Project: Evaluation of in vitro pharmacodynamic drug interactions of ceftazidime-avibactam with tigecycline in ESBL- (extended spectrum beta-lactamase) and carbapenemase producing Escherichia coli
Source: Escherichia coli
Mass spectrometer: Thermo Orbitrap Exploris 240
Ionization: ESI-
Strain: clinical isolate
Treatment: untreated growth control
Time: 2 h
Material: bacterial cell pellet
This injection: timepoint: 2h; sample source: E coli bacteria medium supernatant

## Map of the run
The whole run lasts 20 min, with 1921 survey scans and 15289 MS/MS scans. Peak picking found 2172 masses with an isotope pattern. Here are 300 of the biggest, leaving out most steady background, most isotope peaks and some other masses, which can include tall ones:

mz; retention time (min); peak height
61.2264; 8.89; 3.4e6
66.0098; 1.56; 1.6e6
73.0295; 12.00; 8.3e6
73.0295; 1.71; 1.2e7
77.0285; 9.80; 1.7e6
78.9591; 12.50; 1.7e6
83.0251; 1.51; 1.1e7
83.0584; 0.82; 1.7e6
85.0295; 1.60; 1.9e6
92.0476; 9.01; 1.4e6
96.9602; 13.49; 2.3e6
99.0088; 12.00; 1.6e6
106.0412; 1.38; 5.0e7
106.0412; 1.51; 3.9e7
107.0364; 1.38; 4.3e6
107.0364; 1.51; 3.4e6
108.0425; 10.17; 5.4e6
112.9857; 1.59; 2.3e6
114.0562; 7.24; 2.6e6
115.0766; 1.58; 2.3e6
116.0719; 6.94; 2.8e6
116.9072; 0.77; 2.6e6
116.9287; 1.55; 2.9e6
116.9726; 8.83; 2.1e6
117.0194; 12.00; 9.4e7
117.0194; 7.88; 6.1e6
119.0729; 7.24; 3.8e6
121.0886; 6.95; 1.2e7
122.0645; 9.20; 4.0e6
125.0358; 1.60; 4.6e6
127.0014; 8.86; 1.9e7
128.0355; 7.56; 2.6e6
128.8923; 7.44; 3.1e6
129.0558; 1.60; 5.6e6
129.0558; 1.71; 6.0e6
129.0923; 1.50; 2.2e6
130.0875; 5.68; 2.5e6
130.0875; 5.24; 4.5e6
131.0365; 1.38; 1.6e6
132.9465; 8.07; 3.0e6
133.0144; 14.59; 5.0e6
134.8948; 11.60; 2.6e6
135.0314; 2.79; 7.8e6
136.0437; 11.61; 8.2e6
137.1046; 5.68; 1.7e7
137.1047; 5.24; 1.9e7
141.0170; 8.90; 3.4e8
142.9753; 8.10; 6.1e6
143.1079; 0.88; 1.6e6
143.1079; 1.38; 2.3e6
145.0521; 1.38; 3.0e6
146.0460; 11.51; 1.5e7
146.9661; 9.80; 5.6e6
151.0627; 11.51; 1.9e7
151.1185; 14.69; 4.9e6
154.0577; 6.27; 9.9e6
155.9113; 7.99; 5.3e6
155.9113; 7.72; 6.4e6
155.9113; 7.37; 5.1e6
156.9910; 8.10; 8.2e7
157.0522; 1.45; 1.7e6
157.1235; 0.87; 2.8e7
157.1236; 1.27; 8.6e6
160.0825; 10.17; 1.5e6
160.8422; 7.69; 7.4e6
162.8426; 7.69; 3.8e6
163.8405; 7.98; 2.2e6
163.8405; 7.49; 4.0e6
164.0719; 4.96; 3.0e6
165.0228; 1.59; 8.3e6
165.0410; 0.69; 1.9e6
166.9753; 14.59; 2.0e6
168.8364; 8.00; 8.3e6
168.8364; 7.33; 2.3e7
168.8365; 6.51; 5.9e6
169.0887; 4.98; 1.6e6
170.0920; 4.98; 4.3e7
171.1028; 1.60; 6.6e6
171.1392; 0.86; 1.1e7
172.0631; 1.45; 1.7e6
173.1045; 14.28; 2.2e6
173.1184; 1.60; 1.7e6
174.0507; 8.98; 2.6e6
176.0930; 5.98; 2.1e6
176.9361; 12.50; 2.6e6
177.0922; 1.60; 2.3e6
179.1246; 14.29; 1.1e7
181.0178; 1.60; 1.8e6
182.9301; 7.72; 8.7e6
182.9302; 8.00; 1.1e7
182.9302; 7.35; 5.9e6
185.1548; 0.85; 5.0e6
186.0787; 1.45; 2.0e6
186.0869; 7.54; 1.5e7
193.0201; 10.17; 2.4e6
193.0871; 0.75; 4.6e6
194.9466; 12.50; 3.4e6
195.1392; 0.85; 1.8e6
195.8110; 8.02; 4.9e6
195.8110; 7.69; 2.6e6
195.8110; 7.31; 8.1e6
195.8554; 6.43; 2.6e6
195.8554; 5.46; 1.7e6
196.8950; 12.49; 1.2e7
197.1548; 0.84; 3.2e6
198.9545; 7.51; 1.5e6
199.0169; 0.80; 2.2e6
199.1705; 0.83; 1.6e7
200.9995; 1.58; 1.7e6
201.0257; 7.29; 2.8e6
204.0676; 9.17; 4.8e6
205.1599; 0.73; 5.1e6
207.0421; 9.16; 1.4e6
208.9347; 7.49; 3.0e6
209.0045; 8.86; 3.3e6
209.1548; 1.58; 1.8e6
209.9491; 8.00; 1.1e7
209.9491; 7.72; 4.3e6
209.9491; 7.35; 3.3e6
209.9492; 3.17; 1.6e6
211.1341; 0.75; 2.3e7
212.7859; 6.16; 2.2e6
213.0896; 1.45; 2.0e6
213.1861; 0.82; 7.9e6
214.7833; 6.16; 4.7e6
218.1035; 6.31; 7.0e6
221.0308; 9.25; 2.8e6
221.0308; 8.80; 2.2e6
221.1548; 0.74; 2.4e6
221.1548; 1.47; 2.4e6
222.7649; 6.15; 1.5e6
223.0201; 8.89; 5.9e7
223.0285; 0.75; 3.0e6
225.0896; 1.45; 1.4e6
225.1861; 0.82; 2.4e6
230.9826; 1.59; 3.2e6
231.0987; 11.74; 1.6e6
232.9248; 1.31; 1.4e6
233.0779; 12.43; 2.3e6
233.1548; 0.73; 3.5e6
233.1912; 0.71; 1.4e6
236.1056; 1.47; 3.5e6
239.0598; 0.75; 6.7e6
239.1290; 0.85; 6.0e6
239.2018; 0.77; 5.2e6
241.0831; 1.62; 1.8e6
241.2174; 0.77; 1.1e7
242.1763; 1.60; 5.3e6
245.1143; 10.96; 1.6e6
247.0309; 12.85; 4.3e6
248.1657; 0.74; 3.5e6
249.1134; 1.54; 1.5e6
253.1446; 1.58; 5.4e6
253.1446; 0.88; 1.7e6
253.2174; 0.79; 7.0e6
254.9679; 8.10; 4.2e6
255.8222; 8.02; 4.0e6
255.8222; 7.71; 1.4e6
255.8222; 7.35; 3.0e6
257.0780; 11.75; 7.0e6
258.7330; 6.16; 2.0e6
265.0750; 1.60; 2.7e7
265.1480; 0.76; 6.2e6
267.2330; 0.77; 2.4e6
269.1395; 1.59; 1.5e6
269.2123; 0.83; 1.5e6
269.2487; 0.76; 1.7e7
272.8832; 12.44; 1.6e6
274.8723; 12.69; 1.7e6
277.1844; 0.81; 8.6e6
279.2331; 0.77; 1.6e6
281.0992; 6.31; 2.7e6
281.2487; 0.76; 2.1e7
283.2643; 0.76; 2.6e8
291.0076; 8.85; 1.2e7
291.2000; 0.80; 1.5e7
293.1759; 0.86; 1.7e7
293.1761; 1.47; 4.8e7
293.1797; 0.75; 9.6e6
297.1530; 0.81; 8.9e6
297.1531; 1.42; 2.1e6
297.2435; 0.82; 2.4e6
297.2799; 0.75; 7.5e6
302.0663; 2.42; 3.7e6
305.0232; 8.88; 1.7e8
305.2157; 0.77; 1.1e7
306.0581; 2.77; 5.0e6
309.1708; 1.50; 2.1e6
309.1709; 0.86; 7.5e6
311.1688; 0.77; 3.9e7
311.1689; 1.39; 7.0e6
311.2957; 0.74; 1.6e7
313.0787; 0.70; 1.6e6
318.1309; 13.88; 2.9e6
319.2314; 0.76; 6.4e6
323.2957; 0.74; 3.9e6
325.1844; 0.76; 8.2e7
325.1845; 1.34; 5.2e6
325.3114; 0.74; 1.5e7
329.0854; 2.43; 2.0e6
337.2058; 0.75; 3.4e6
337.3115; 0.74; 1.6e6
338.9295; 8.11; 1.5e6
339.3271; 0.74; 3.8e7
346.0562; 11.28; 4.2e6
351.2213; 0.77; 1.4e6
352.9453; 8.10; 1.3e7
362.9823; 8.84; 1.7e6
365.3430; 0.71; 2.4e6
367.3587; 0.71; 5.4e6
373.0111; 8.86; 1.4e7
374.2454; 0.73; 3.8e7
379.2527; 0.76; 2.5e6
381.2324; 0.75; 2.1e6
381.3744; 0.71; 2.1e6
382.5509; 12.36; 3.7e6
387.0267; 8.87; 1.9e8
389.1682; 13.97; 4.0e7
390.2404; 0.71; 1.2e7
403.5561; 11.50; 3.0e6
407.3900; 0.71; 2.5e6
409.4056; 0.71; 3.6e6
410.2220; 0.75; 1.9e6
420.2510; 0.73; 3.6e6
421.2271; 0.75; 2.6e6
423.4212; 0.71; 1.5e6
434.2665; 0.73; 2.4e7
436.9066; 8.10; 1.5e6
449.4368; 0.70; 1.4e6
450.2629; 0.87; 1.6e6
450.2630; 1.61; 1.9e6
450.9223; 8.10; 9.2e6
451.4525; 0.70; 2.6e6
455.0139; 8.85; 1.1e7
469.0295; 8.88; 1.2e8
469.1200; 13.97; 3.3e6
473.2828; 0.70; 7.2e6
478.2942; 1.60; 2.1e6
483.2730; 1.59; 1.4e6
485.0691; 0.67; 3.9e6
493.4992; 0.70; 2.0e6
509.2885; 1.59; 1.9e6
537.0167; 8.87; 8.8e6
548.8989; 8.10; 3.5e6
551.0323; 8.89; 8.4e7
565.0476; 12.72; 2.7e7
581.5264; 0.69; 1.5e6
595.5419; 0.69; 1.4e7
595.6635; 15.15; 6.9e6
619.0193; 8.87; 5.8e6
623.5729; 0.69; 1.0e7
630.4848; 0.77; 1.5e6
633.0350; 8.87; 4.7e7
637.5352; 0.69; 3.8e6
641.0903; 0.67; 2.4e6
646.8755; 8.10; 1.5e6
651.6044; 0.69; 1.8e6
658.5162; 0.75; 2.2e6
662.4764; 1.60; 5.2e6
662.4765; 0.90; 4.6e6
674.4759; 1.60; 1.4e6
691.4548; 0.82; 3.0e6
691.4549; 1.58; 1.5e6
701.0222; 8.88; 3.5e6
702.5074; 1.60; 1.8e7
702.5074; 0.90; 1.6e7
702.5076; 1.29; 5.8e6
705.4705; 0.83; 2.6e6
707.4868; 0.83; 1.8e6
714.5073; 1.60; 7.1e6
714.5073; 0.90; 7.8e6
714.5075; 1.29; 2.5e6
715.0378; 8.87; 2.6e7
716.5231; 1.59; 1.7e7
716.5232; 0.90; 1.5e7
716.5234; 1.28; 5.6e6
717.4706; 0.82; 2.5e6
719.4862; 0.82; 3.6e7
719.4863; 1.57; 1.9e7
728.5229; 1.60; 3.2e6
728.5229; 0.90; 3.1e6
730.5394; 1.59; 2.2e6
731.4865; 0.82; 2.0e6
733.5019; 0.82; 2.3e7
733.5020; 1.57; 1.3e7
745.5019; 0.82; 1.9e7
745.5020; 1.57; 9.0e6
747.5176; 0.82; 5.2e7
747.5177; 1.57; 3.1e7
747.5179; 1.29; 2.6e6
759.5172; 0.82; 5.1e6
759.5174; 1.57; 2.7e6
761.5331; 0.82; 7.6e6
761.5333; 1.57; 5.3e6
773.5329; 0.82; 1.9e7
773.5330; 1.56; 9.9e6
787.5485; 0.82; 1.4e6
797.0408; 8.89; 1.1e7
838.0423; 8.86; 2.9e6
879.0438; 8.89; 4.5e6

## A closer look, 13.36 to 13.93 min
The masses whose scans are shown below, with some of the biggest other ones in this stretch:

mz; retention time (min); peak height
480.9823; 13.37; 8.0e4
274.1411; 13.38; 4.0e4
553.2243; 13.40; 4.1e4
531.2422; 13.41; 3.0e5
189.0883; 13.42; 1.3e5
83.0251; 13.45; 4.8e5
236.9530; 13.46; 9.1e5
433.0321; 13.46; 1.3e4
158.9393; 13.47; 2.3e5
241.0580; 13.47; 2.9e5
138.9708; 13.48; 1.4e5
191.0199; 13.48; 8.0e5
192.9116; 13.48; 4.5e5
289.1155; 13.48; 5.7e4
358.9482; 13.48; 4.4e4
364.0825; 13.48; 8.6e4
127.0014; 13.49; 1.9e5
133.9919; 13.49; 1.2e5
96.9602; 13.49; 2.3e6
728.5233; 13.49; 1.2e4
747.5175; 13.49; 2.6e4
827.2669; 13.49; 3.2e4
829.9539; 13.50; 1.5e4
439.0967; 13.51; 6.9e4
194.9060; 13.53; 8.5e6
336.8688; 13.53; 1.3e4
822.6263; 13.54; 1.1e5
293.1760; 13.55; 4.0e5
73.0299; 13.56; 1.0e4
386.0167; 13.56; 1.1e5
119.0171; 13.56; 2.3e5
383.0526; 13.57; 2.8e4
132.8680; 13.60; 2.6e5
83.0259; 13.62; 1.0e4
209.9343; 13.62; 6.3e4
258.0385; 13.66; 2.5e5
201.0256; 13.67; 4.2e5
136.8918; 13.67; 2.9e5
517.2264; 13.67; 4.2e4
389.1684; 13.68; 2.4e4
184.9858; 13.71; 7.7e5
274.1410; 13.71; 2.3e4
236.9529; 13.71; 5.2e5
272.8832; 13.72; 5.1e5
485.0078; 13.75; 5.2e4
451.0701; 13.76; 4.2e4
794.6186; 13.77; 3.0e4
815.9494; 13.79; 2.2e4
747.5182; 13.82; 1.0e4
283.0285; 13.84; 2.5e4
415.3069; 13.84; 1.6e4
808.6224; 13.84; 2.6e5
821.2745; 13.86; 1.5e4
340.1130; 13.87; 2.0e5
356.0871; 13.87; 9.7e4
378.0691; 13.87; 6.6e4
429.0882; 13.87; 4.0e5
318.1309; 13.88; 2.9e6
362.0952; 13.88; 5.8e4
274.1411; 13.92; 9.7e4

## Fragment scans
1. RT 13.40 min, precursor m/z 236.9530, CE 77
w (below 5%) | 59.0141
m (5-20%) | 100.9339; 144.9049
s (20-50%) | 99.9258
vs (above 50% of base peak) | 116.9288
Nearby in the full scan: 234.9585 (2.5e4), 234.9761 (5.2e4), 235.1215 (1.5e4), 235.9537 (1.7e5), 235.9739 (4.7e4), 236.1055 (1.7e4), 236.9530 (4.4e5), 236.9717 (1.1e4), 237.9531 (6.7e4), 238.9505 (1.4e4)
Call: Likely inorganic or metal-containing ion. This scan alone may not settle the call.

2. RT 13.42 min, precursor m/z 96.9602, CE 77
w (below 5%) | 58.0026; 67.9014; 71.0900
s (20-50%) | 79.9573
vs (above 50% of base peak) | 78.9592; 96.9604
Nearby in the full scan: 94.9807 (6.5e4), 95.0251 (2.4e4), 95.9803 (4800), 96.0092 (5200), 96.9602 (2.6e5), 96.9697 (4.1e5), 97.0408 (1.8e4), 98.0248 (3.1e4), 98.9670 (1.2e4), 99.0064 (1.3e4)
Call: Likely inorganic or metal-containing ion. The spectrum may be mixed.

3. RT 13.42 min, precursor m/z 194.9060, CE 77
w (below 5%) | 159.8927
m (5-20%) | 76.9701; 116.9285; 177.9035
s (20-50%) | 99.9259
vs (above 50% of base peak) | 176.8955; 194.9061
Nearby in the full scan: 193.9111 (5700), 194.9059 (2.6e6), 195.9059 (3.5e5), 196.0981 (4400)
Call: Likely inorganic or metal-containing ion.

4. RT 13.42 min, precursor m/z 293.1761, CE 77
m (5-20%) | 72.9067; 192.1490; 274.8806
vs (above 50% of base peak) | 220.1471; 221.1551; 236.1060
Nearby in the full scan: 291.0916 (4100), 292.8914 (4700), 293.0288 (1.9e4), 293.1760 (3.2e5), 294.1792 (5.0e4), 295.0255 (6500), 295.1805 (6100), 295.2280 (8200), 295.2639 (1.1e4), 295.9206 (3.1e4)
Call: Tentative formulas, best first: C17H25O4-, score 0.89. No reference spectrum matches.

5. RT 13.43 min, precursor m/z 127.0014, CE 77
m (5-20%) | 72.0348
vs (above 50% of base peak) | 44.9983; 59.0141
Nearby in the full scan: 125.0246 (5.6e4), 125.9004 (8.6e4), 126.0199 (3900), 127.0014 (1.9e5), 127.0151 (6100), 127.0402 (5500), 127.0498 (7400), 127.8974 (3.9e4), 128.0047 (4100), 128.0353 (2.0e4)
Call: Reads as salt cluster ion (C3H4O4Na-). This scan alone may not settle the call.

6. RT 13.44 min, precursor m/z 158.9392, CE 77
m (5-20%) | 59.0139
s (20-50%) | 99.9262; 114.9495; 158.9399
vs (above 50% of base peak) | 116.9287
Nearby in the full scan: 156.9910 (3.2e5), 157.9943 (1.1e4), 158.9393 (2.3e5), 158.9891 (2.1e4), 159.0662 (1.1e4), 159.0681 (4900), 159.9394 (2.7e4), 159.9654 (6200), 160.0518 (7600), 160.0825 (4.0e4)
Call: Likely inorganic or metal-containing ion.

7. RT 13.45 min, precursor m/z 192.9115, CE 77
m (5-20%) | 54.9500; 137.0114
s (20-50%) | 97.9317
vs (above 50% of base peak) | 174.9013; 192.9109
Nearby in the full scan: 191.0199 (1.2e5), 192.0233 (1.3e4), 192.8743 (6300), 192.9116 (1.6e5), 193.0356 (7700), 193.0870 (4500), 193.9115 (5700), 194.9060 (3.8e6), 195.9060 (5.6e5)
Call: Likely inorganic or metal-containing ion. This scan alone may not settle the call.

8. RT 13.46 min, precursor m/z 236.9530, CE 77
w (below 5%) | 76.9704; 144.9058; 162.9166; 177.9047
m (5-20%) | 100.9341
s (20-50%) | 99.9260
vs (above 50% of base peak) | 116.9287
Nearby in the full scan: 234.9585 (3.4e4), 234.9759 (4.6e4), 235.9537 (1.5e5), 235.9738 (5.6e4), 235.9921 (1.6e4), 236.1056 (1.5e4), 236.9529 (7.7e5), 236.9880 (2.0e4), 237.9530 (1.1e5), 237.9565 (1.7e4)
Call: Likely inorganic or metal-containing ion. This scan alone may not settle the call.

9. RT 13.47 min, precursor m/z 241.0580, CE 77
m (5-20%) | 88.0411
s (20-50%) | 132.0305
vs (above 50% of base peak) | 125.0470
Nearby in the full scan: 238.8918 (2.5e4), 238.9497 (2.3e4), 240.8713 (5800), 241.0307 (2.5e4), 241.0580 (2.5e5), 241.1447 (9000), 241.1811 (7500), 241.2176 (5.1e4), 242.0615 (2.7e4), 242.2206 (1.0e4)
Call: C8H9N4O5-; most likely C8H10N4O5 as [M-H]-. No structure assigned. Likely class: Carboxylic acids and derivatives.
Ranked candidates for C8H10N4O5 [M-H]-:
  38% 2-[[2-(1,2,4-triazol-1-yl)acetyl]amino]butanedioic acid, O=C(O)CC(NC(=O)Cn1cncn1)C(=O)O
  4% 2-[[2-(triazol-1-yl)acetyl]amino]butanedioic acid, O=C(O)CC(NC(=O)Cn1ccnn1)C(=O)O
  58% not listed
Annotated peaks:
  m/z 132.0305 C4H6NO4-
  m/z 125.0470 C4H5N4O-
  m/z 88.0411 C3H6NO2-

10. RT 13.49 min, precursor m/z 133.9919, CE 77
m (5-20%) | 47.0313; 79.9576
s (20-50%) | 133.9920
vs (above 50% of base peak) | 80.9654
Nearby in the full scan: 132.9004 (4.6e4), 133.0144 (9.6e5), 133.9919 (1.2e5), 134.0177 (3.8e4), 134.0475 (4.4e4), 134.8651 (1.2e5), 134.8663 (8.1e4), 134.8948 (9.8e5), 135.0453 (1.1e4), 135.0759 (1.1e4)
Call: C3H4NO3S-; most likely C3H5NO3S as [M-H]-. No structure assigned.
Ranked candidates for C3H5NO3S [M-H]-:
  43% 2-cyanoethanesulfonic acid, N#CCCS(=O)(=O)O
  21% 2,3-dihydroazete-4-sulfonic acid, O=S(=O)(O)C1=NCC1
  10% cyclopropylidenesulfamic acid, O=S(=O)(O)N=C1CC1
  26% not listed
Annotated peaks:
  m/z 133.9920 C3H4NO3S- precursor
  m/z 80.9654 HO3S-

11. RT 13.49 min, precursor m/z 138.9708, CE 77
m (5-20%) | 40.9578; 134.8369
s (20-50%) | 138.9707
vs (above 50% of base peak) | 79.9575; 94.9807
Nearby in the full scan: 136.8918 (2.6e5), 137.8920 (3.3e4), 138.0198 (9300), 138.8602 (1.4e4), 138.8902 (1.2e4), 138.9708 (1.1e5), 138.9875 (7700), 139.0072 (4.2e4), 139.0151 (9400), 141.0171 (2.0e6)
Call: C2H3O5S-; most likely C2H4O5S as [M-H]-. No structure assigned. Likely class: Organic sulfonic acids and derivatives.
Ranked candidates for C2H4O5S [M-H]-:
  49% Sulfoacetic acid, O=C(O)CS(=O)(=O)O
  7% carboxy methanesulfonate, CS(=O)(=O)OC(=O)O
  44% not listed
Annotated peaks:
  m/z 138.9707 C2H3O5S- precursor
  m/z 94.9807 CH3O3S-

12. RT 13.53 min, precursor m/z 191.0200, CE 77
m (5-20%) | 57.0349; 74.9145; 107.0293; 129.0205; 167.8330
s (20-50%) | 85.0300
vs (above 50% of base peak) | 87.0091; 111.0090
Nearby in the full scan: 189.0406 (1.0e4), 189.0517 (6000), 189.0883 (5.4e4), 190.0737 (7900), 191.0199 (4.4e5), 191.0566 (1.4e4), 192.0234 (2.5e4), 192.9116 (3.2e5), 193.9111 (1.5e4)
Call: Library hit: Citric acid; C6H8O7; [M-H]-; O=C(O)CC(O)(CC(=O)O)C(=O)O. Isomers are not excluded. Belongs to Organic acids and derivatives > Carboxylic acids and derivatives.
Annotated peaks:
  m/z 111.0090 C5H3O3-
  m/z 87.0091 C3H3O3-
  m/z 85.0300 C4H5O2-
  m/z 57.0349 C3H5O-

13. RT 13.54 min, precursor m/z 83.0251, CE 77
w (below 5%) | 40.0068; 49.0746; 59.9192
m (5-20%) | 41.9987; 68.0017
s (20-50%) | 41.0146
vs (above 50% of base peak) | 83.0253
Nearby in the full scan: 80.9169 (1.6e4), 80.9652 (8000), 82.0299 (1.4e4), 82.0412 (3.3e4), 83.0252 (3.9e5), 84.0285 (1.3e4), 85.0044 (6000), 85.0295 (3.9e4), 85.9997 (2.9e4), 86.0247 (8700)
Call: C3H3N2O-; most likely C3H4N2O as [M-H]-. No structure assigned.
Ranked candidates for C3H4N2O [M-H]-:
  43% N-cyanoacetamide, CC(=O)NC#N
  57% not listed
Annotated peaks:
  m/z 83.0253 C3H3N2O- precursor
  m/z 68.0017 C2N2O-•
  m/z 41.9987 CNO-

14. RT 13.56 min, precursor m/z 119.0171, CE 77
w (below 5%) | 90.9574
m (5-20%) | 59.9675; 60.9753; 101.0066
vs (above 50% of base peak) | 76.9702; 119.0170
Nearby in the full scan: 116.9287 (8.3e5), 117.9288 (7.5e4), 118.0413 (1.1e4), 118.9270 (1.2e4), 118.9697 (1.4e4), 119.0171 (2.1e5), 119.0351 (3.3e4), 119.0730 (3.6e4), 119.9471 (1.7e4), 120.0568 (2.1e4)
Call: Best ion formula, uncertain: C4H7O2S-. Likely class: Sulfonyls.
Annotated peaks:
  m/z 119.0170 C4H7O2S- precursor
  m/z 101.0066 C4H5OS-
  m/z 76.9702 CHO2S-
  m/z 60.9753 CHOS-

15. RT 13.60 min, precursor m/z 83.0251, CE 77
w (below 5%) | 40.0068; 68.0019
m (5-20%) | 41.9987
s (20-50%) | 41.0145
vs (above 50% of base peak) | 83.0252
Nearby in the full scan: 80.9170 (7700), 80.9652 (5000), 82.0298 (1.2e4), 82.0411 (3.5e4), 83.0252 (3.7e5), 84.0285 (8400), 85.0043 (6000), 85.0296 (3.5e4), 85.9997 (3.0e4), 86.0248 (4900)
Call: C3H3N2O-; most likely C3H4N2O as [M-H]-. No structure assigned.
Ranked candidates for C3H4N2O [M-H]-:
  43% N-cyanoacetamide, CC(=O)NC#N
  57% not listed
Annotated peaks:
  m/z 83.0252 C3H3N2O- precursor
  m/z 68.0019 C2N2O-•
  m/z 41.9987 CNO-

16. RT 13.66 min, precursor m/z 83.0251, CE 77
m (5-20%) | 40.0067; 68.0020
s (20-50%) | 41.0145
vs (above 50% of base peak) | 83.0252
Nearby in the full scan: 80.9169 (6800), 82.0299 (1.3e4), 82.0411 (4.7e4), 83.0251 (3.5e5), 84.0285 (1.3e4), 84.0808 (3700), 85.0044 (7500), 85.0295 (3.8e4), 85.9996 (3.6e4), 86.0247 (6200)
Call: C3H3N2O-; most likely C3H4N2O as [M-H]-. No structure assigned.
Ranked candidates for C3H4N2O [M-H]-:
  43% N-cyanoacetamide, CC(=O)NC#N
  57% not listed
Annotated peaks:
  m/z 83.0252 C3H3N2O- precursor
  m/z 68.0020 C2N2O-•

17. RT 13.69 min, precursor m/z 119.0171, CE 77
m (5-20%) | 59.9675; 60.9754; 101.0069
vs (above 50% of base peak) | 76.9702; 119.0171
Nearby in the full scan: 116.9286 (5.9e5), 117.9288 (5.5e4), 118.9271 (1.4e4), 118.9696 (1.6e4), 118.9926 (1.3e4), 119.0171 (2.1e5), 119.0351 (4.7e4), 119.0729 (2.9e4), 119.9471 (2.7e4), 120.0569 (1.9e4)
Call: Best ion formula, uncertain: C4H7O2S-. Likely class: Sulfonyls.
Annotated peaks:
  m/z 119.0171 C4H7O2S- precursor
  m/z 101.0069 C4H5OS-
  m/z 76.9702 CHO2S-
  m/z 60.9754 CHOS-

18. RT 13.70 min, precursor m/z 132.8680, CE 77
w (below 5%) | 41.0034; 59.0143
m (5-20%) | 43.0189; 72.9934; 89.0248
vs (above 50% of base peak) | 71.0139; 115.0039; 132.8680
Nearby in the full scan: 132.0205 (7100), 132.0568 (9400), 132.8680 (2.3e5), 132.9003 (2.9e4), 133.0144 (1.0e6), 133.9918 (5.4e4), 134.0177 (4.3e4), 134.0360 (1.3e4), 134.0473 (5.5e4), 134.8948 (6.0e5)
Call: No formula scored well. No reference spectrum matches. The spectrum may be mixed.

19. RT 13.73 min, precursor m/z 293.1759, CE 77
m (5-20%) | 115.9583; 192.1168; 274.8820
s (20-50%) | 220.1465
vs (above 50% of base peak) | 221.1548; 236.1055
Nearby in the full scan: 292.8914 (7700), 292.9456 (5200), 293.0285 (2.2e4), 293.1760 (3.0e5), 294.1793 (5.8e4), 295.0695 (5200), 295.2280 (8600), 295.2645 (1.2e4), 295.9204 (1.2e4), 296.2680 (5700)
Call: Tentative formulas, best first: C17H25O4-, score 0.83. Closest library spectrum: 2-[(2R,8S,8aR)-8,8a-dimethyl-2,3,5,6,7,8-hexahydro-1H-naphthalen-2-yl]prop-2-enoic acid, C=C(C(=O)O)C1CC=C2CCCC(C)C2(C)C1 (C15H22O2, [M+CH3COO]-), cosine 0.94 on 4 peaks; too weak to name it.

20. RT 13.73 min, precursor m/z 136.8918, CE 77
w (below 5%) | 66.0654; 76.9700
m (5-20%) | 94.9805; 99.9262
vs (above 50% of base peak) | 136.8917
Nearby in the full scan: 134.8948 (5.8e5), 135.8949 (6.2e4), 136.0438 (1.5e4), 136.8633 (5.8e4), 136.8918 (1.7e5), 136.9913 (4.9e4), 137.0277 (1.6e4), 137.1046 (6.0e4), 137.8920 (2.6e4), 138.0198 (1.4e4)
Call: Likely inorganic or metal-containing ion. This scan alone may not settle the call. The spectrum may be mixed.

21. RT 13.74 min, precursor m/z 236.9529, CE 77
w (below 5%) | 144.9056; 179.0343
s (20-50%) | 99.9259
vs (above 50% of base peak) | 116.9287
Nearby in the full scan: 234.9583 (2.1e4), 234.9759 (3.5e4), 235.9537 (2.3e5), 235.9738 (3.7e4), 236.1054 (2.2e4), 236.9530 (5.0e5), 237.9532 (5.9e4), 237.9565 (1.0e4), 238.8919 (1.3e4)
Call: Likely metal adduct ion.

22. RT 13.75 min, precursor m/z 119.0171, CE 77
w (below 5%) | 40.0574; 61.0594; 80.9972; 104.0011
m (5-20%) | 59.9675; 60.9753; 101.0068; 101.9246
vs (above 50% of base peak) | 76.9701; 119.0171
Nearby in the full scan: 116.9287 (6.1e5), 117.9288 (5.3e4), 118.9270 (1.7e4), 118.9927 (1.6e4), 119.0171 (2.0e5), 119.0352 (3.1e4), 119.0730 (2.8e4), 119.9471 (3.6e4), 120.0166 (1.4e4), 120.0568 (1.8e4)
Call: Best ion formula, uncertain: C4H7O2S-. Likely class: Sulfonyls.
Annotated peaks:
  m/z 119.0171 C4H7O2S- precursor
  m/z 101.0068 C4H5OS-
  m/z 76.9701 CHO2S-
  m/z 60.9753 CHOS-

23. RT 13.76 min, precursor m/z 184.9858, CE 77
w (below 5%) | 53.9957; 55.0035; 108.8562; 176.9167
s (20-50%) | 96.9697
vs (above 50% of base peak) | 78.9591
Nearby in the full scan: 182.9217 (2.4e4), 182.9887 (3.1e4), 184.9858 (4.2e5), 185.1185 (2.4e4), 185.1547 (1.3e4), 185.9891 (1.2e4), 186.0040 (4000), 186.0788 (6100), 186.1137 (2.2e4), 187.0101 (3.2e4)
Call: C3H6O7P-; most likely C3H7O7P as [M-H]-. No structure assigned.
Ranked candidates for C3H7O7P [M-H]-:
  10% 3-phosphoglyceric acid, O=C(O)C(O)COP(=O)(O)O
  8% 2-phosphoglyceric acid, O=C(O)C(CO)OP(=O)(O)O
  82% not listed
Annotated peaks:
  m/z 96.9697 H2O4P-
  m/z 78.9591 O3P-

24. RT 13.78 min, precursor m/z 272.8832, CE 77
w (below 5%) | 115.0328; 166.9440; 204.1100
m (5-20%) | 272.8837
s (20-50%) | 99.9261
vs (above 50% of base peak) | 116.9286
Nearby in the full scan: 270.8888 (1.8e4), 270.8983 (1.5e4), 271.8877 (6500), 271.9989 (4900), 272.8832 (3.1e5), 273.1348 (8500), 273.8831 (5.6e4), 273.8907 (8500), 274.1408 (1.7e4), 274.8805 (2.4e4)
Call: Likely inorganic or metal-containing ion.

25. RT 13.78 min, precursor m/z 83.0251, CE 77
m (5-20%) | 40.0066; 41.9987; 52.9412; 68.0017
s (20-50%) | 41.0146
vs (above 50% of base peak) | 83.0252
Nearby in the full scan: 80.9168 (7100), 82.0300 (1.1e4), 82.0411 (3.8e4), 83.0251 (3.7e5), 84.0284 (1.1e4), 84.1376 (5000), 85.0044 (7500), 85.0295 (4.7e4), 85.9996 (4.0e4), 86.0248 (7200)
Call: C3H3N2O-; most likely C3H4N2O as [M-H]-. No structure assigned.
Ranked candidates for C3H4N2O [M-H]-:
  43% N-cyanoacetamide, CC(=O)NC#N
  57% not listed
Annotated peaks:
  m/z 83.0252 C3H3N2O- precursor
  m/z 68.0017 C2N2O-•
  m/z 41.9987 CNO-

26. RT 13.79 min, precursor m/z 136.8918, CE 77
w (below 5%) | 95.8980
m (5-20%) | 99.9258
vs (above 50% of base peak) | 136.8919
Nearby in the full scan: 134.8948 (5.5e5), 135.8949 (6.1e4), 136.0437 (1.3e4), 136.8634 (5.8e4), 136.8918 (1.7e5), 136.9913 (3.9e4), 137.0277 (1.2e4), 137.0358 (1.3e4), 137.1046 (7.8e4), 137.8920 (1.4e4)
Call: Likely inorganic or metal-containing ion. This scan alone may not settle the call. The spectrum may be mixed.

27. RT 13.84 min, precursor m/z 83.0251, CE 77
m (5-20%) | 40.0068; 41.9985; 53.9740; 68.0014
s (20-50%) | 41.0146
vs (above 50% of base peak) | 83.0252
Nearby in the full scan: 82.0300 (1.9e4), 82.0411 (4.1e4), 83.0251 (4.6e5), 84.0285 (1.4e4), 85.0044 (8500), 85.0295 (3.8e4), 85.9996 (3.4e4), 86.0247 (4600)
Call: C3H3N2O-; most likely C3H4N2O as [M-H]-. No structure assigned.
Ranked candidates for C3H4N2O [M-H]-:
  43% N-cyanoacetamide, CC(=O)NC#N
  57% not listed
Annotated peaks:
  m/z 83.0252 C3H3N2O- precursor
  m/z 68.0014 C2N2O-•
  m/z 41.9985 CNO-

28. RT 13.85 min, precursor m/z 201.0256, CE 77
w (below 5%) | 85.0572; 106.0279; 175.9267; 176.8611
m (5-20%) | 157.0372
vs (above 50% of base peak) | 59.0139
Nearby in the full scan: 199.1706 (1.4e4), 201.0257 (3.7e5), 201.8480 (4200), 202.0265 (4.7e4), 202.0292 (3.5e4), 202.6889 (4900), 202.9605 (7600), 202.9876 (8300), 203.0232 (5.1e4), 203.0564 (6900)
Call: Tentative formulas, best first: C5H13O4S2-, score 0.16. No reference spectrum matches.

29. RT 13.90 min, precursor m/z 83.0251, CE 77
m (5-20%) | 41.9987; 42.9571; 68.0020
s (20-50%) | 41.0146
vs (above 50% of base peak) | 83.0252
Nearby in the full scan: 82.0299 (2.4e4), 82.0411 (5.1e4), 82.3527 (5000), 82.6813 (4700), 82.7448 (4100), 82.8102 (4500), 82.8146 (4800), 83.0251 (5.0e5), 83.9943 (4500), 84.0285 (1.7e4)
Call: C3H3N2O-; most likely C3H4N2O as [M-H]-. No structure assigned.
Ranked candidates for C3H4N2O [M-H]-:
  37% N-cyanoacetamide, CC(=O)NC#N
  63% not listed
Annotated peaks:
  m/z 83.0252 C3H3N2O- precursor
  m/z 68.0020 C2N2O-•
  m/z 41.9987 CNO-

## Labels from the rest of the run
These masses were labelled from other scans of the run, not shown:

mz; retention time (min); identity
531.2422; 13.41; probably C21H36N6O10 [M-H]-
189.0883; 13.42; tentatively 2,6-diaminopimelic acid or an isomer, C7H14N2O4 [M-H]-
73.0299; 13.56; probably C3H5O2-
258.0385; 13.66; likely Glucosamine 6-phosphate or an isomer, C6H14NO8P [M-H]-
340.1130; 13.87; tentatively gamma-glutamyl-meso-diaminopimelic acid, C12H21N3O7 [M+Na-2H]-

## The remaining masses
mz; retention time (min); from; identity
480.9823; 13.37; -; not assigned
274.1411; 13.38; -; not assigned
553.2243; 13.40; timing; probably [M+Na-2H]- of the molecule that gives 531.2422 (C21H36N6O10)
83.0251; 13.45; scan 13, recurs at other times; probably C3H4N2O [M-H]- (perhaps background, or a peak's tail)
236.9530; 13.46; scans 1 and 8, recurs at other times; probably an inorganic or metal-containing ion (perhaps background, or a peak's tail)
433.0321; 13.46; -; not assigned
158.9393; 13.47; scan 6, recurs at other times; probably an inorganic or metal-containing ion (perhaps background, or a peak's tail)
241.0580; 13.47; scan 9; probably C8H10N4O5 [M-H]-
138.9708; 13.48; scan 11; probably C2H4O5S [M-H]-
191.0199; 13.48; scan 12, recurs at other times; putatively Citric acid, C6H8O7 [M-H]- (perhaps background, or a peak's tail)
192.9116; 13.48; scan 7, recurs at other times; probably an inorganic or metal-containing ion (perhaps background, or a peak's tail)
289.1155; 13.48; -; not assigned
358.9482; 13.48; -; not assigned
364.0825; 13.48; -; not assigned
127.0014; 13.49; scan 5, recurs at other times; probably a salt cluster ion (perhaps background, or a peak's tail)
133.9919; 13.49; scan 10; probably C3H5NO3S [M-H]-
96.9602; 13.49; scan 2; probably an inorganic or metal-containing ion
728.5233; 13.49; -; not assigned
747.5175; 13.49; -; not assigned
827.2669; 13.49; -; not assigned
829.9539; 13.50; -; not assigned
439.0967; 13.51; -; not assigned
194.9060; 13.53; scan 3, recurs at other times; probably an inorganic or metal-containing ion (perhaps background, or a peak's tail)
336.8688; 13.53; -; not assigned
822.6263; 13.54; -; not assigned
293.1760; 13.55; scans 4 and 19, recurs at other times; not assigned (perhaps background, or a peak's tail)
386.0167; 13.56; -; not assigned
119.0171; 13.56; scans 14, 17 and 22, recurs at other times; tentatively C4H7O2S- (perhaps background, or a peak's tail)
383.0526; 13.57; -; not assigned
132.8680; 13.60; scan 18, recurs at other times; not assigned (perhaps background, or a peak's tail)
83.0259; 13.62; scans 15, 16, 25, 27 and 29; probably C3H4N2O [M-H]-
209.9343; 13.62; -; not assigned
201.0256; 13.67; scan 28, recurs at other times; not assigned (perhaps background, or a peak's tail)
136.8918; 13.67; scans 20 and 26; probably an inorganic or metal-containing ion
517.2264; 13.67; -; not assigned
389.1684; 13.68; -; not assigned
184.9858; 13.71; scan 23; probably C3H7O7P [M-H]-
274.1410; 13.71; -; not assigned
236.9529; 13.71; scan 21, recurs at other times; probably a metal adduct ion (perhaps background, or a peak's tail)
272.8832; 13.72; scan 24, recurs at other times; probably an inorganic or metal-containing ion (perhaps background, or a peak's tail)
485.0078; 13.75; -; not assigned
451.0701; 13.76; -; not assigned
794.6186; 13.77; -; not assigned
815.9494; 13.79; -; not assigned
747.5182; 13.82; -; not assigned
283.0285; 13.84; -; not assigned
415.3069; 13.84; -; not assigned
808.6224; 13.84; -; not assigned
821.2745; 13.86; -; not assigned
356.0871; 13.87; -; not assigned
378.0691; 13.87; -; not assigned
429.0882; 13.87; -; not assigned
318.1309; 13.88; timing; probably [M-H]- of the molecule that gives 340.1130 (tentatively gamma-glutamyl-meso-diaminopimelic acid)
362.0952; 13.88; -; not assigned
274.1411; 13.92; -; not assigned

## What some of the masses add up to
- At 13.41 min, 2 masses probably come from one molecule, C21H36N6O10: 531.2422 [M-H]- and 553.2243 [M+Na-2H]-.
- At 13.87 min, 2 masses probably come from one molecule, tentatively gamma-glutamyl-meso-diaminopimelic acid (C12H21N3O7): 340.1130 [M+Na-2H]- and 318.1309 [M-H]-.